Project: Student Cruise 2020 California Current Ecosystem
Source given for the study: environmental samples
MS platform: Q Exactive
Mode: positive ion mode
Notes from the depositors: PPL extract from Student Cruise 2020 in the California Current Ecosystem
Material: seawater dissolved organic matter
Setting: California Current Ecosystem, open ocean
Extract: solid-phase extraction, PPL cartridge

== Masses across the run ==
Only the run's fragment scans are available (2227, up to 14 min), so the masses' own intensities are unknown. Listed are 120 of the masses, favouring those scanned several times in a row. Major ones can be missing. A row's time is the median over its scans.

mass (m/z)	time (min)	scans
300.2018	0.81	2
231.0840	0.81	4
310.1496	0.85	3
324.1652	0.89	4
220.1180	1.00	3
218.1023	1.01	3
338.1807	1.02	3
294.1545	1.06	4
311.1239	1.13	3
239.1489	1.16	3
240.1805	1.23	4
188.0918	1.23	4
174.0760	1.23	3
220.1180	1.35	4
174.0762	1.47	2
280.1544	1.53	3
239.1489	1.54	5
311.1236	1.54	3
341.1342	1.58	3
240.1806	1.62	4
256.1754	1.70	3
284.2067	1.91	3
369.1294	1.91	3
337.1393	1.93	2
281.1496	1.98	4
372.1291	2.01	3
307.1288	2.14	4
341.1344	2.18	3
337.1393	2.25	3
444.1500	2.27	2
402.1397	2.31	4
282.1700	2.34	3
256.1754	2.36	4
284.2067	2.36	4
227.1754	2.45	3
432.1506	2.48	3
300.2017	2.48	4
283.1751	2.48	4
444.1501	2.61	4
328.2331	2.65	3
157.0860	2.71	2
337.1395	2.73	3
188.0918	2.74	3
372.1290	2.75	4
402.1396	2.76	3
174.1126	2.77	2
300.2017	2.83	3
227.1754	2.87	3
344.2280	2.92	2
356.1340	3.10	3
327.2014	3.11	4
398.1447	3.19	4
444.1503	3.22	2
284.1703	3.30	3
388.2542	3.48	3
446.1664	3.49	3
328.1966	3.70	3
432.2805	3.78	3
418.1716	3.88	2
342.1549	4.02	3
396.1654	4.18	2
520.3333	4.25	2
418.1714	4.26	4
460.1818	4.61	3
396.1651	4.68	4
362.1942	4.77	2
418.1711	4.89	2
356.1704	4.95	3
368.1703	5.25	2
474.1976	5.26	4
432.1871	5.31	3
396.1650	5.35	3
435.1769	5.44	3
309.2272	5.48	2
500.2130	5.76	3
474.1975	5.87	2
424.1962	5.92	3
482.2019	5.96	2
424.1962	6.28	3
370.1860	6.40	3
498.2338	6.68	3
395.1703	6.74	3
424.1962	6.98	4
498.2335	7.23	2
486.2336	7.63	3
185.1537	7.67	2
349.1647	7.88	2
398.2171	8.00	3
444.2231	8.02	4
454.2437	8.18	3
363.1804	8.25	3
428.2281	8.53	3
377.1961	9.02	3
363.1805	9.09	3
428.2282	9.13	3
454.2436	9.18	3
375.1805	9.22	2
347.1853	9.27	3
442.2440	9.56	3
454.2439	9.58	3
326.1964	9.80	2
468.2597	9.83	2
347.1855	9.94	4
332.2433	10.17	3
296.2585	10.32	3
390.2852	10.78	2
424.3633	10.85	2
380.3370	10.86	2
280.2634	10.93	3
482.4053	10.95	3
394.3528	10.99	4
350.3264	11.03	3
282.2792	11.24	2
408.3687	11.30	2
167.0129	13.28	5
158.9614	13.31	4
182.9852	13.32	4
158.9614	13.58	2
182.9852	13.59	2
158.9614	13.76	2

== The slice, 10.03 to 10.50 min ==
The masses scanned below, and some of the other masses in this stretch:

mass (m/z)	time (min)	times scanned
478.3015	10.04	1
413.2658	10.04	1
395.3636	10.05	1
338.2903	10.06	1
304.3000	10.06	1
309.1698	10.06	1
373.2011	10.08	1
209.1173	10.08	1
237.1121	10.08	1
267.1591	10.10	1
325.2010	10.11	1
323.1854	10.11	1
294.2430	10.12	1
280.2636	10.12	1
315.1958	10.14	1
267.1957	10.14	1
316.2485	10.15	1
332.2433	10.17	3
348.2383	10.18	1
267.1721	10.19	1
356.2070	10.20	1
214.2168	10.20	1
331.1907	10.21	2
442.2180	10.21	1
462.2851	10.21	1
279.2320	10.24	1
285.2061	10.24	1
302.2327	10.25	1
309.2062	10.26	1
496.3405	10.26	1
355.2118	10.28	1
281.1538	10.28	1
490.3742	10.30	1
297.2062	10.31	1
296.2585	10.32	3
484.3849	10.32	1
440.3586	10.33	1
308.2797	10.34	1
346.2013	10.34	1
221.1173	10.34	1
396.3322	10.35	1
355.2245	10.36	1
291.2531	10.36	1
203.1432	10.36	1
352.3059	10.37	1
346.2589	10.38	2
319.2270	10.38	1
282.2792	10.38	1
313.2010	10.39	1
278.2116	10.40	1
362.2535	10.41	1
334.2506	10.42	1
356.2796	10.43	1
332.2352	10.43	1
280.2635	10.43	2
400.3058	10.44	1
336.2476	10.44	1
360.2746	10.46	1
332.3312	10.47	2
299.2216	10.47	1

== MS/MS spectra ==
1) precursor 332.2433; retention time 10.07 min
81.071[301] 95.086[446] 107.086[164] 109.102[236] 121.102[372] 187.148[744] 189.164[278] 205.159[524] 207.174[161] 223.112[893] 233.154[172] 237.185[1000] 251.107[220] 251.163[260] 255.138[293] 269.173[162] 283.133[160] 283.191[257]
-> C17H34NO5+; most likely C17H30O5 as [M+NH4]+. No structure assigned.

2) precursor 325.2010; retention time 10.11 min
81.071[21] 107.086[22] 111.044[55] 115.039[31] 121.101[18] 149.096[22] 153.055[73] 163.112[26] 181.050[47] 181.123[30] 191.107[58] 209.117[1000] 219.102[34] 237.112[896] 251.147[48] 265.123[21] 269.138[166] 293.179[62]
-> Fragments: 269.138 C14H21O5+, 237.112 C13H17O4+, 209.117 C12H17O3+, 153.055 C8H9O3+. C18H29O5+; most likely C18H28O5 as [M+H]+. No structure assigned.

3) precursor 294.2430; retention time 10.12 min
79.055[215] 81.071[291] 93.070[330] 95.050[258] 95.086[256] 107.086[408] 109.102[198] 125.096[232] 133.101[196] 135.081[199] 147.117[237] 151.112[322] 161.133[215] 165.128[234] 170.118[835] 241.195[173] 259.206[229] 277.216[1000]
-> Assigned product ions: 170.118 C9H16NO2+, 107.086 C8H11+, 93.070 C7H9+. The ion is C18H32NO2+.

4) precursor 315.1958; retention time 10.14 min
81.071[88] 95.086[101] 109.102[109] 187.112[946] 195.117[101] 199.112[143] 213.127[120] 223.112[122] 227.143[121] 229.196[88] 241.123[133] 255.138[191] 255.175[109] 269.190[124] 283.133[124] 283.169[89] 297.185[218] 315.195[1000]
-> Peaks explained: 241.123 C16H17O2+, 227.143 C16H19O+, 199.112 C14H15O+, 187.112 C13H15O+. [M+H]+ of C20H26O3; a weak lead is CC(C)c1ccc2c(c1)C(=O)CC1C(C)(C(=O)O)CCCC21C or something close to it.
Candidates, with the chance of each: 0.32 CC(C)c1ccc2c(c1)C(=O)CC1C(C)(C(=O)O)CCCC21C as [M+H]+; 0.11 CC(C)c1ccc2c(c1)C(=O)CC1C(C)(OC=O)CCCC21C as [M+H]+; 0.08 CC(C)c1ccc2c(c1)C(OO)CC1C(C)(C(=O)O)CCCC21C as [M+H-H2O]+; 0.08 CC(C)(O)c1ccc2c(c1)C(O)CC1C(C)(C(=O)O)CCCC21C as [M+H-H2O]+; 0.41 something else

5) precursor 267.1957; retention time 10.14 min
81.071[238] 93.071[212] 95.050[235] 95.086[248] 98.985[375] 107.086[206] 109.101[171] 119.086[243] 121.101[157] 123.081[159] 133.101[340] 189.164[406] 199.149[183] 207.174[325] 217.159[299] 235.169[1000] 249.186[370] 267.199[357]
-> Fragments: 249.186 C16H25O2+, 235.169 C15H23O2+, 207.174 C14H23O+, 189.164 C14H21+, 133.101 C10H13+, 95.086 C7H11+. The ion is C16H27O3+.

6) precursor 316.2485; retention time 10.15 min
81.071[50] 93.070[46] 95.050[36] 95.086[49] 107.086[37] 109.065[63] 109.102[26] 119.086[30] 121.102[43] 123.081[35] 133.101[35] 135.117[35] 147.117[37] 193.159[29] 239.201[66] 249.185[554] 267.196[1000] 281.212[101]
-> Assigned product ions: 281.212 C17H29O3+, 267.196 C16H27O3+, 249.185 C16H25O2+, 239.201 C15H27O2+. C17H34NO4+; most likely C17H30O4 as [M+NH4]+. No structure assigned.

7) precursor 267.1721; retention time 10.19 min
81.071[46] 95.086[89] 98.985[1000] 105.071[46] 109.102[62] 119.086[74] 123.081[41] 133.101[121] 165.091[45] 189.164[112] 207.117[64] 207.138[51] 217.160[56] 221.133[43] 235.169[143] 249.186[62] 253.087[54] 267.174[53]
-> Fragment formulas: 133.101 C10H13+, 98.985 H4O4P+, 95.086 C7H11+. C12H28O4P+; most likely C12H27O4P as [M+H]+. No structure assigned. Class: Organic phosphoric acids and derivatives.
Candidates for C12H27O4P [M+H]+, with the chance of each: 0.06 Tributyl phosphate, CCCCOP(=O)(OCCCC)OCCCC; 0.05 Triisobutyl phosphate, CC(C)COP(=O)(OCC(C)C)OCC(C)C; 0.89 something else

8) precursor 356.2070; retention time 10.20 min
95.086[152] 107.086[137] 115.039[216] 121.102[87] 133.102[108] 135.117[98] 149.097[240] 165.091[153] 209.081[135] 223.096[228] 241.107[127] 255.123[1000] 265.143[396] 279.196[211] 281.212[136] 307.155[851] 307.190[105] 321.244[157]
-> Peaks explained: 307.155 C17H23O5+, 255.123 C13H19O5+. C18H30NO6+; most likely C18H26O6 as [M+NH4]+. No structure assigned.

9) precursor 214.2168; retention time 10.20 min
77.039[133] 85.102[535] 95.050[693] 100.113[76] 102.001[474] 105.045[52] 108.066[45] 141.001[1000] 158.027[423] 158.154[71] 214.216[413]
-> Assigned product ions: 158.154 C9H20NO+, 100.113 C6H14N+, 85.102 C6H13+. Tentative composition C13H28NO+.

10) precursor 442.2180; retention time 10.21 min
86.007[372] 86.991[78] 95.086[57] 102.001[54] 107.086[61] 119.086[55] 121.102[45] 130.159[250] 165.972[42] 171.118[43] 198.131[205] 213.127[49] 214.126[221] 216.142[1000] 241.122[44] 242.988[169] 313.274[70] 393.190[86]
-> Small ions: 130.159 C8H20N+, 119.086 C9H11+, 107.086 C8H11+, 95.086 C7H11+.

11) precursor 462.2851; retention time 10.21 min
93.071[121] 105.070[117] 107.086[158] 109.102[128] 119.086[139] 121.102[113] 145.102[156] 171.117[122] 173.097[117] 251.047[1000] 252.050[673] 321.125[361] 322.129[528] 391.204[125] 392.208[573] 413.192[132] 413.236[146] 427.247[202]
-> Fragment formulas: 392.208 C21H30NO6+, 252.050 C11H10NO6+, 107.086 C8H11+. Tentative composition C26H40NO6+.

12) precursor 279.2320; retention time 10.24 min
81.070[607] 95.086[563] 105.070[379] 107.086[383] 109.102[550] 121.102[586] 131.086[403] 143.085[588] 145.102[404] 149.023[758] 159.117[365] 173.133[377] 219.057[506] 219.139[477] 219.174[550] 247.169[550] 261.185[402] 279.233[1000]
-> Assigned product ions: 143.085 C11H11+, 121.102 C9H13+, 95.086 C7H11+, 81.070 C6H9+. The ion is C18H31O2+.

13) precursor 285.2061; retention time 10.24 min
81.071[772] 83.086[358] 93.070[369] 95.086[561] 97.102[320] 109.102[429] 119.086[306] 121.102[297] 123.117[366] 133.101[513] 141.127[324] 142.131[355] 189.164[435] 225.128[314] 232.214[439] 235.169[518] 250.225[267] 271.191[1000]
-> Assigned ions: 271.191 C15H27O4+, 235.169 C15H23O2+, 95.086 C7H11+, 81.071 C6H9+. C16H29O4+; most likely C16H28O4 as [M+H]+. No structure assigned.

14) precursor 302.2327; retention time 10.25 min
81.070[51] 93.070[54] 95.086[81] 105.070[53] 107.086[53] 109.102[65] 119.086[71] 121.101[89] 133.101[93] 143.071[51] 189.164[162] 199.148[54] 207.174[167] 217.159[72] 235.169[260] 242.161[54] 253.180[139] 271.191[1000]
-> Appears at about the same time as scan 13, and together they fit one molecule, C16H28O4, as [M+H]+ there and [M+NH4]+ here. The ion is then C16H32NO4+.

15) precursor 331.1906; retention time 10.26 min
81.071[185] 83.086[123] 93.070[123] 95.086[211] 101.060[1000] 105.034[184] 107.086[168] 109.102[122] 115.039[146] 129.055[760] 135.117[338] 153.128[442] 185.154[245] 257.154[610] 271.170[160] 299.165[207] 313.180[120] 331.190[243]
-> Assigned ions: 257.154 C17H21O2+, 153.128 C10H17O+, 129.055 C6H9O3+, 101.060 C5H9O2+. The ion is C20H27O4+.

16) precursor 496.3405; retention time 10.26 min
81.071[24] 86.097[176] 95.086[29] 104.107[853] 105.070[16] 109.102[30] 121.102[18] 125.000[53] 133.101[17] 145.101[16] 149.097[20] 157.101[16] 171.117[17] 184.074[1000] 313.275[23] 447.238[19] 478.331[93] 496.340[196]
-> Peaks explained: 478.331 C24H49NO6P+, 184.074 C5H15NO4P+, 104.107 C5H14NO+, 86.097 C5H12N+. [M+H]+ of LPC 16:0, C24H50NO7P (rule-based lipid annotation).

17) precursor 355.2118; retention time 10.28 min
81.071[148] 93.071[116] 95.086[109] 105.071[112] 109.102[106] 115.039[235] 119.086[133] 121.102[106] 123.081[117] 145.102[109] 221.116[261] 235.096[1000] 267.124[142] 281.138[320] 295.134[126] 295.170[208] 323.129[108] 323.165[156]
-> Tentative composition C19H31O6+. This scan alone may not settle the call.

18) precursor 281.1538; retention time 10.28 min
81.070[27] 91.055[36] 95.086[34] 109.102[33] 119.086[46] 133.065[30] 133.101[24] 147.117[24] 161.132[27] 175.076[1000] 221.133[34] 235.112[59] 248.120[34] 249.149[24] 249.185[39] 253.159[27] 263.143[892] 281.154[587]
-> Assigned ions: 263.143 C19H19O+, 235.112 C17H15O+, 175.076 C11H11O2+, 119.086 C9H11+. C19H21O2+; most likely C19H20O2 as [M+H]+. No structure assigned.

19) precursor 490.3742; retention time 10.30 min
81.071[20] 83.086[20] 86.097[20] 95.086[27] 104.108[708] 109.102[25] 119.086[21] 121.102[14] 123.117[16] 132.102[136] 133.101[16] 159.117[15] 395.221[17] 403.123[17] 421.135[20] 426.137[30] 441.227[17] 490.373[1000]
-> [M+H]+ of C26H51NO7; probably LDGCC 16:0, CCCCCCCCCCCCCCCC(=O)OCC(O)COC(OCC[N+](C)(C)C)C(=O)[O-] or a near isomer.

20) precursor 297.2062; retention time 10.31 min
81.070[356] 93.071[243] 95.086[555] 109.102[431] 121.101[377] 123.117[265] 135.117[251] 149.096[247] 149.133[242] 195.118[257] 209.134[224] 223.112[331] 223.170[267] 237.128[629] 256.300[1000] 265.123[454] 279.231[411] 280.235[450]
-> The ion is C17H29O4+. This scan alone may not settle the call.

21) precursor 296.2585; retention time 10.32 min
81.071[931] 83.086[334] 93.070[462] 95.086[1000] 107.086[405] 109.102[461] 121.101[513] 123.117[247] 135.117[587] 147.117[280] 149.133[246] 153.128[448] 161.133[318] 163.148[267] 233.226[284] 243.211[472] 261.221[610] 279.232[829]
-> Peaks explained: 279.232 C18H31O2+, 261.221 C18H29O+, 135.117 C10H15+, 121.101 C9H13+, 95.086 C7H11+, 81.071 C6H9+. The ion is C18H34NO2+.

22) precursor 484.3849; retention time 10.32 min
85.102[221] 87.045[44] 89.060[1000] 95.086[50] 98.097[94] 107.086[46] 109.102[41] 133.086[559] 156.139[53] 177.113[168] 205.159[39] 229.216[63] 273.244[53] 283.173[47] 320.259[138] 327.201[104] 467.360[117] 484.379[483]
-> Fragment formulas: 133.086 C6H13O3+, 89.060 C4H9O2+, 85.102 C6H13+. C24H54NO8+; most likely C24H50O8 as [M+NH4]+. No structure assigned. Class: Organooxygen compounds.
Candidates for C24H50O8 [M+NH4]+, with the chance of each: 0.50 CCCCCCCCCCOCCOCCOCCOCCOCCOCCOCCO; 0.50 something else

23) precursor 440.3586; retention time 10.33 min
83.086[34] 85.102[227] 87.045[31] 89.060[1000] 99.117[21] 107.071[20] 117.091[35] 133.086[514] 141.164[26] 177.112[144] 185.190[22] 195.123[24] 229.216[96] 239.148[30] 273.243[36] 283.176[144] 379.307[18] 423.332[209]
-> Assigned ions: 423.332 C22H47O7+, 283.176 C12H27O7+, 177.112 C8H17O4+, 133.086 C6H13O3+, 89.060 C4H9O2+, 85.102 C6H13+. C22H50NO7+; most likely C22H46O7 as [M+NH4]+. No structure assigned. Class: Organooxygen compounds.
Candidates for C22H46O7 [M+NH4]+, with the chance of each: 0.45 CCCCCCCCCCOCCOCCOCCOCCOCCOCCO; 0.06 CC(C)CCCCCCCOCCOCCOCCOCCOCCOCCO; 0.49 something else

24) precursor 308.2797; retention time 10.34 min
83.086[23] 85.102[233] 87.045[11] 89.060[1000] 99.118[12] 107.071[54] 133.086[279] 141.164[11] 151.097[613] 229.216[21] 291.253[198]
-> [M+NH4]+ of C16H34O4; a weak lead is 2-[2-(2-decoxyethoxy)ethoxy]ethanol, CCCCCCCCCCOCCOCCOCCO or something close to it. Class: Organooxygen compounds.

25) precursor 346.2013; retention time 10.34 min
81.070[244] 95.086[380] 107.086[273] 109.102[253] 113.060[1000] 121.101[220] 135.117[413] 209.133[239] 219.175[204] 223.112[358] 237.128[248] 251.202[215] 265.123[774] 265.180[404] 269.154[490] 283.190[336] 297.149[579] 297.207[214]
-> Assigned ions: 265.123 C18H17O2+, 113.060 C6H9O2+. The ion is C20H28NO4+.

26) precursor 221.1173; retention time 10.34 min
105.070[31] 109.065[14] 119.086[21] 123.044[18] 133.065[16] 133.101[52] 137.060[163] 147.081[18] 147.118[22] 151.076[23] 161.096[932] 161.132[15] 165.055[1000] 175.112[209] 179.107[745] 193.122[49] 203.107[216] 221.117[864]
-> Fragment formulas: 203.107 C13H15O2+, 179.107 C11H15O2+, 175.112 C12H15O+, 165.055 C9H9O3+, 161.096 C11H13O+, 137.060 C8H9O2+. The ion is C13H17O3+.

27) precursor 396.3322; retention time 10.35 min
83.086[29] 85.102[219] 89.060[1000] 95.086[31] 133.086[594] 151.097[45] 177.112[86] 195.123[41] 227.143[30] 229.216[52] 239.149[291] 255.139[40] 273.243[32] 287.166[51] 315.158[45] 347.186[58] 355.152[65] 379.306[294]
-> Peaks explained: 379.306 C20H43O6+, 133.086 C6H13O3+, 89.060 C4H9O2+. C20H46NO6+; most likely C20H42O6 as [M+NH4]+. No structure assigned. Class: Organooxygen compounds.
Candidates for C20H42O6 [M+NH4]+, with the chance of each: 0.52 2-[2-[2-[2-(2-decoxyethoxy)ethoxy]ethoxy]ethoxy]ethanol, CCCCCCCCCCOCCOCCOCCOCCOCCO; 0.06 CCCCC(C)CCCCOCCOCCOCCOCCOCCO; 0.05 CCCCCCC(C)CCOCCOCCOCCOCCOCCO; 0.04 CC(C)CCCCCCCOCCOCCOCCOCCOCCO; 0.04 CCCCCC(C)CCCOCCOCCOCCOCCOCCO; 0.29 something else

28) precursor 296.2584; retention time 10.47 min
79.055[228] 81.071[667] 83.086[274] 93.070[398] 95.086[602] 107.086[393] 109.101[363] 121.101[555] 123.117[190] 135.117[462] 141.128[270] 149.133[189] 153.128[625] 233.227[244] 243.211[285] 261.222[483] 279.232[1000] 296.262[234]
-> Assigned ions: 153.128 C10H17O+, 121.101 C9H13+, 95.086 C7H11+, 81.071 C6H9+. The ion is C18H34NO2+.

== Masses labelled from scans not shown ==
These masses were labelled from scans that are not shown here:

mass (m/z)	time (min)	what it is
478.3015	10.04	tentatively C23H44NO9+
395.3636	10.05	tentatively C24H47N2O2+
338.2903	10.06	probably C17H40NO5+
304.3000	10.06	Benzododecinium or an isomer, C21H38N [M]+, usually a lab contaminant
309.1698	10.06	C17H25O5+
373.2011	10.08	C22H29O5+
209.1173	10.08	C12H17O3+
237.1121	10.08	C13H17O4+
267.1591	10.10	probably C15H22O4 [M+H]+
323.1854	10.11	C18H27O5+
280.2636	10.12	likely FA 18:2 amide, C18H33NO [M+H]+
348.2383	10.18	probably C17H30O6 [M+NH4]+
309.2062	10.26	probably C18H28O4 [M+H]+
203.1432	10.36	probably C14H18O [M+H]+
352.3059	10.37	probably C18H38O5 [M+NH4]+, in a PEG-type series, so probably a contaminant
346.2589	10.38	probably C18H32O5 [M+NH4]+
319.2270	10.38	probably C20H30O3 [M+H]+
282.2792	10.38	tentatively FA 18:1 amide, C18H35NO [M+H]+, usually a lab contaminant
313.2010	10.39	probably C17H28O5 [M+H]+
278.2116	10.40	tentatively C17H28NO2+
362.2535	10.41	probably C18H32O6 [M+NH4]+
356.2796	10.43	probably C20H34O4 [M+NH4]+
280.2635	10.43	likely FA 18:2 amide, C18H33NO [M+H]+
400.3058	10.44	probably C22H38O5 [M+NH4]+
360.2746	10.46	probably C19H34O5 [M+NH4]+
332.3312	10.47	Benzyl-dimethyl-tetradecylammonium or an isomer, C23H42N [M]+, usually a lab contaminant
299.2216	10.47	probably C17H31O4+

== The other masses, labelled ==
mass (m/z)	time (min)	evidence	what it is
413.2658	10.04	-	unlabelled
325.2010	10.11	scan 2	probably C18H28O5 [M+H]+
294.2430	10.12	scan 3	C18H32NO2+
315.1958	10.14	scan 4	tentatively CC(C)c1ccc2c(c1)C(=O)CC1C(C)(C(=O)O)CCCC21C or an isomer, C20H26O3 [M+H]+
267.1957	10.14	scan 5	C16H27O3+
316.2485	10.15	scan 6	probably C17H30O4 [M+NH4]+
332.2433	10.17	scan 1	probably C17H30O5 [M+NH4]+
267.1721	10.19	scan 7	probably C12H27O4P [M+H]+
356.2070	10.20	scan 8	probably C18H26O6 [M+NH4]+
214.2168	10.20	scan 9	tentatively C13H28NO+
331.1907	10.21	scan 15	C20H27O4+
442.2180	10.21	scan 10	unlabelled
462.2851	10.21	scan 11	tentatively C26H40NO6+
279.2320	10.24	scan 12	C18H31O2+
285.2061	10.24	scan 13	probably C16H28O4 [M+H]+
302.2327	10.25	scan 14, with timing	probably [M+NH4]+ of the molecule that gives 285.2061 (C16H28O4)
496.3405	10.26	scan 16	LPC 16:0, C24H50NO7P [M+H]+
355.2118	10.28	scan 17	tentatively C19H31O6+
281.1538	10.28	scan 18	probably C19H20O2 [M+H]+
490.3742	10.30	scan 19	likely LDGCC 16:0 or an isomer, C26H51NO7 [M+H]+
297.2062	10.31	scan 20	probably C17H29O4+
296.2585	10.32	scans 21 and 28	C18H34NO2+
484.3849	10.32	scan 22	probably C24H50O8 [M+NH4]+, in a PEG-type series, so probably a contaminant
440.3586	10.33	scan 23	probably C22H46O7 [M+NH4]+, in a PEG-type series, so probably a contaminant
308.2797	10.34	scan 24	tentatively 2-[2-(2-decoxyethoxy)ethoxy]ethanol or an isomer, C16H34O4 [M+NH4]+, usually a lab contaminant
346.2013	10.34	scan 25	C20H28NO4+
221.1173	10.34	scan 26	C13H17O3+
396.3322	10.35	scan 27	probably C20H42O6 [M+NH4]+, in a PEG-type series, so probably a contaminant
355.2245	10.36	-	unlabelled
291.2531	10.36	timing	probably [M+H]+ of the molecule that gives 308.2797 (tentatively 2-[2-(2-decoxyethoxy)ethoxy]ethanol or an isomer), usually a lab contaminant
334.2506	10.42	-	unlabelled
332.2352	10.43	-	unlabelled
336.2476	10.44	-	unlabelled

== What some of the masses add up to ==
- At 10.24 min, 2 masses probably come from one molecule, C16H28O4: 285.2061 [M+H]+ and 302.2327 [M+NH4]+.
- At 10.34 min, 2 masses probably come from one molecule, tentatively 2-[2-(2-decoxyethoxy)ethoxy]ethanol or an isomer (C16H34O4), usually a lab contaminant: 308.2797 [M+NH4]+ and 291.2531 [M+H]+.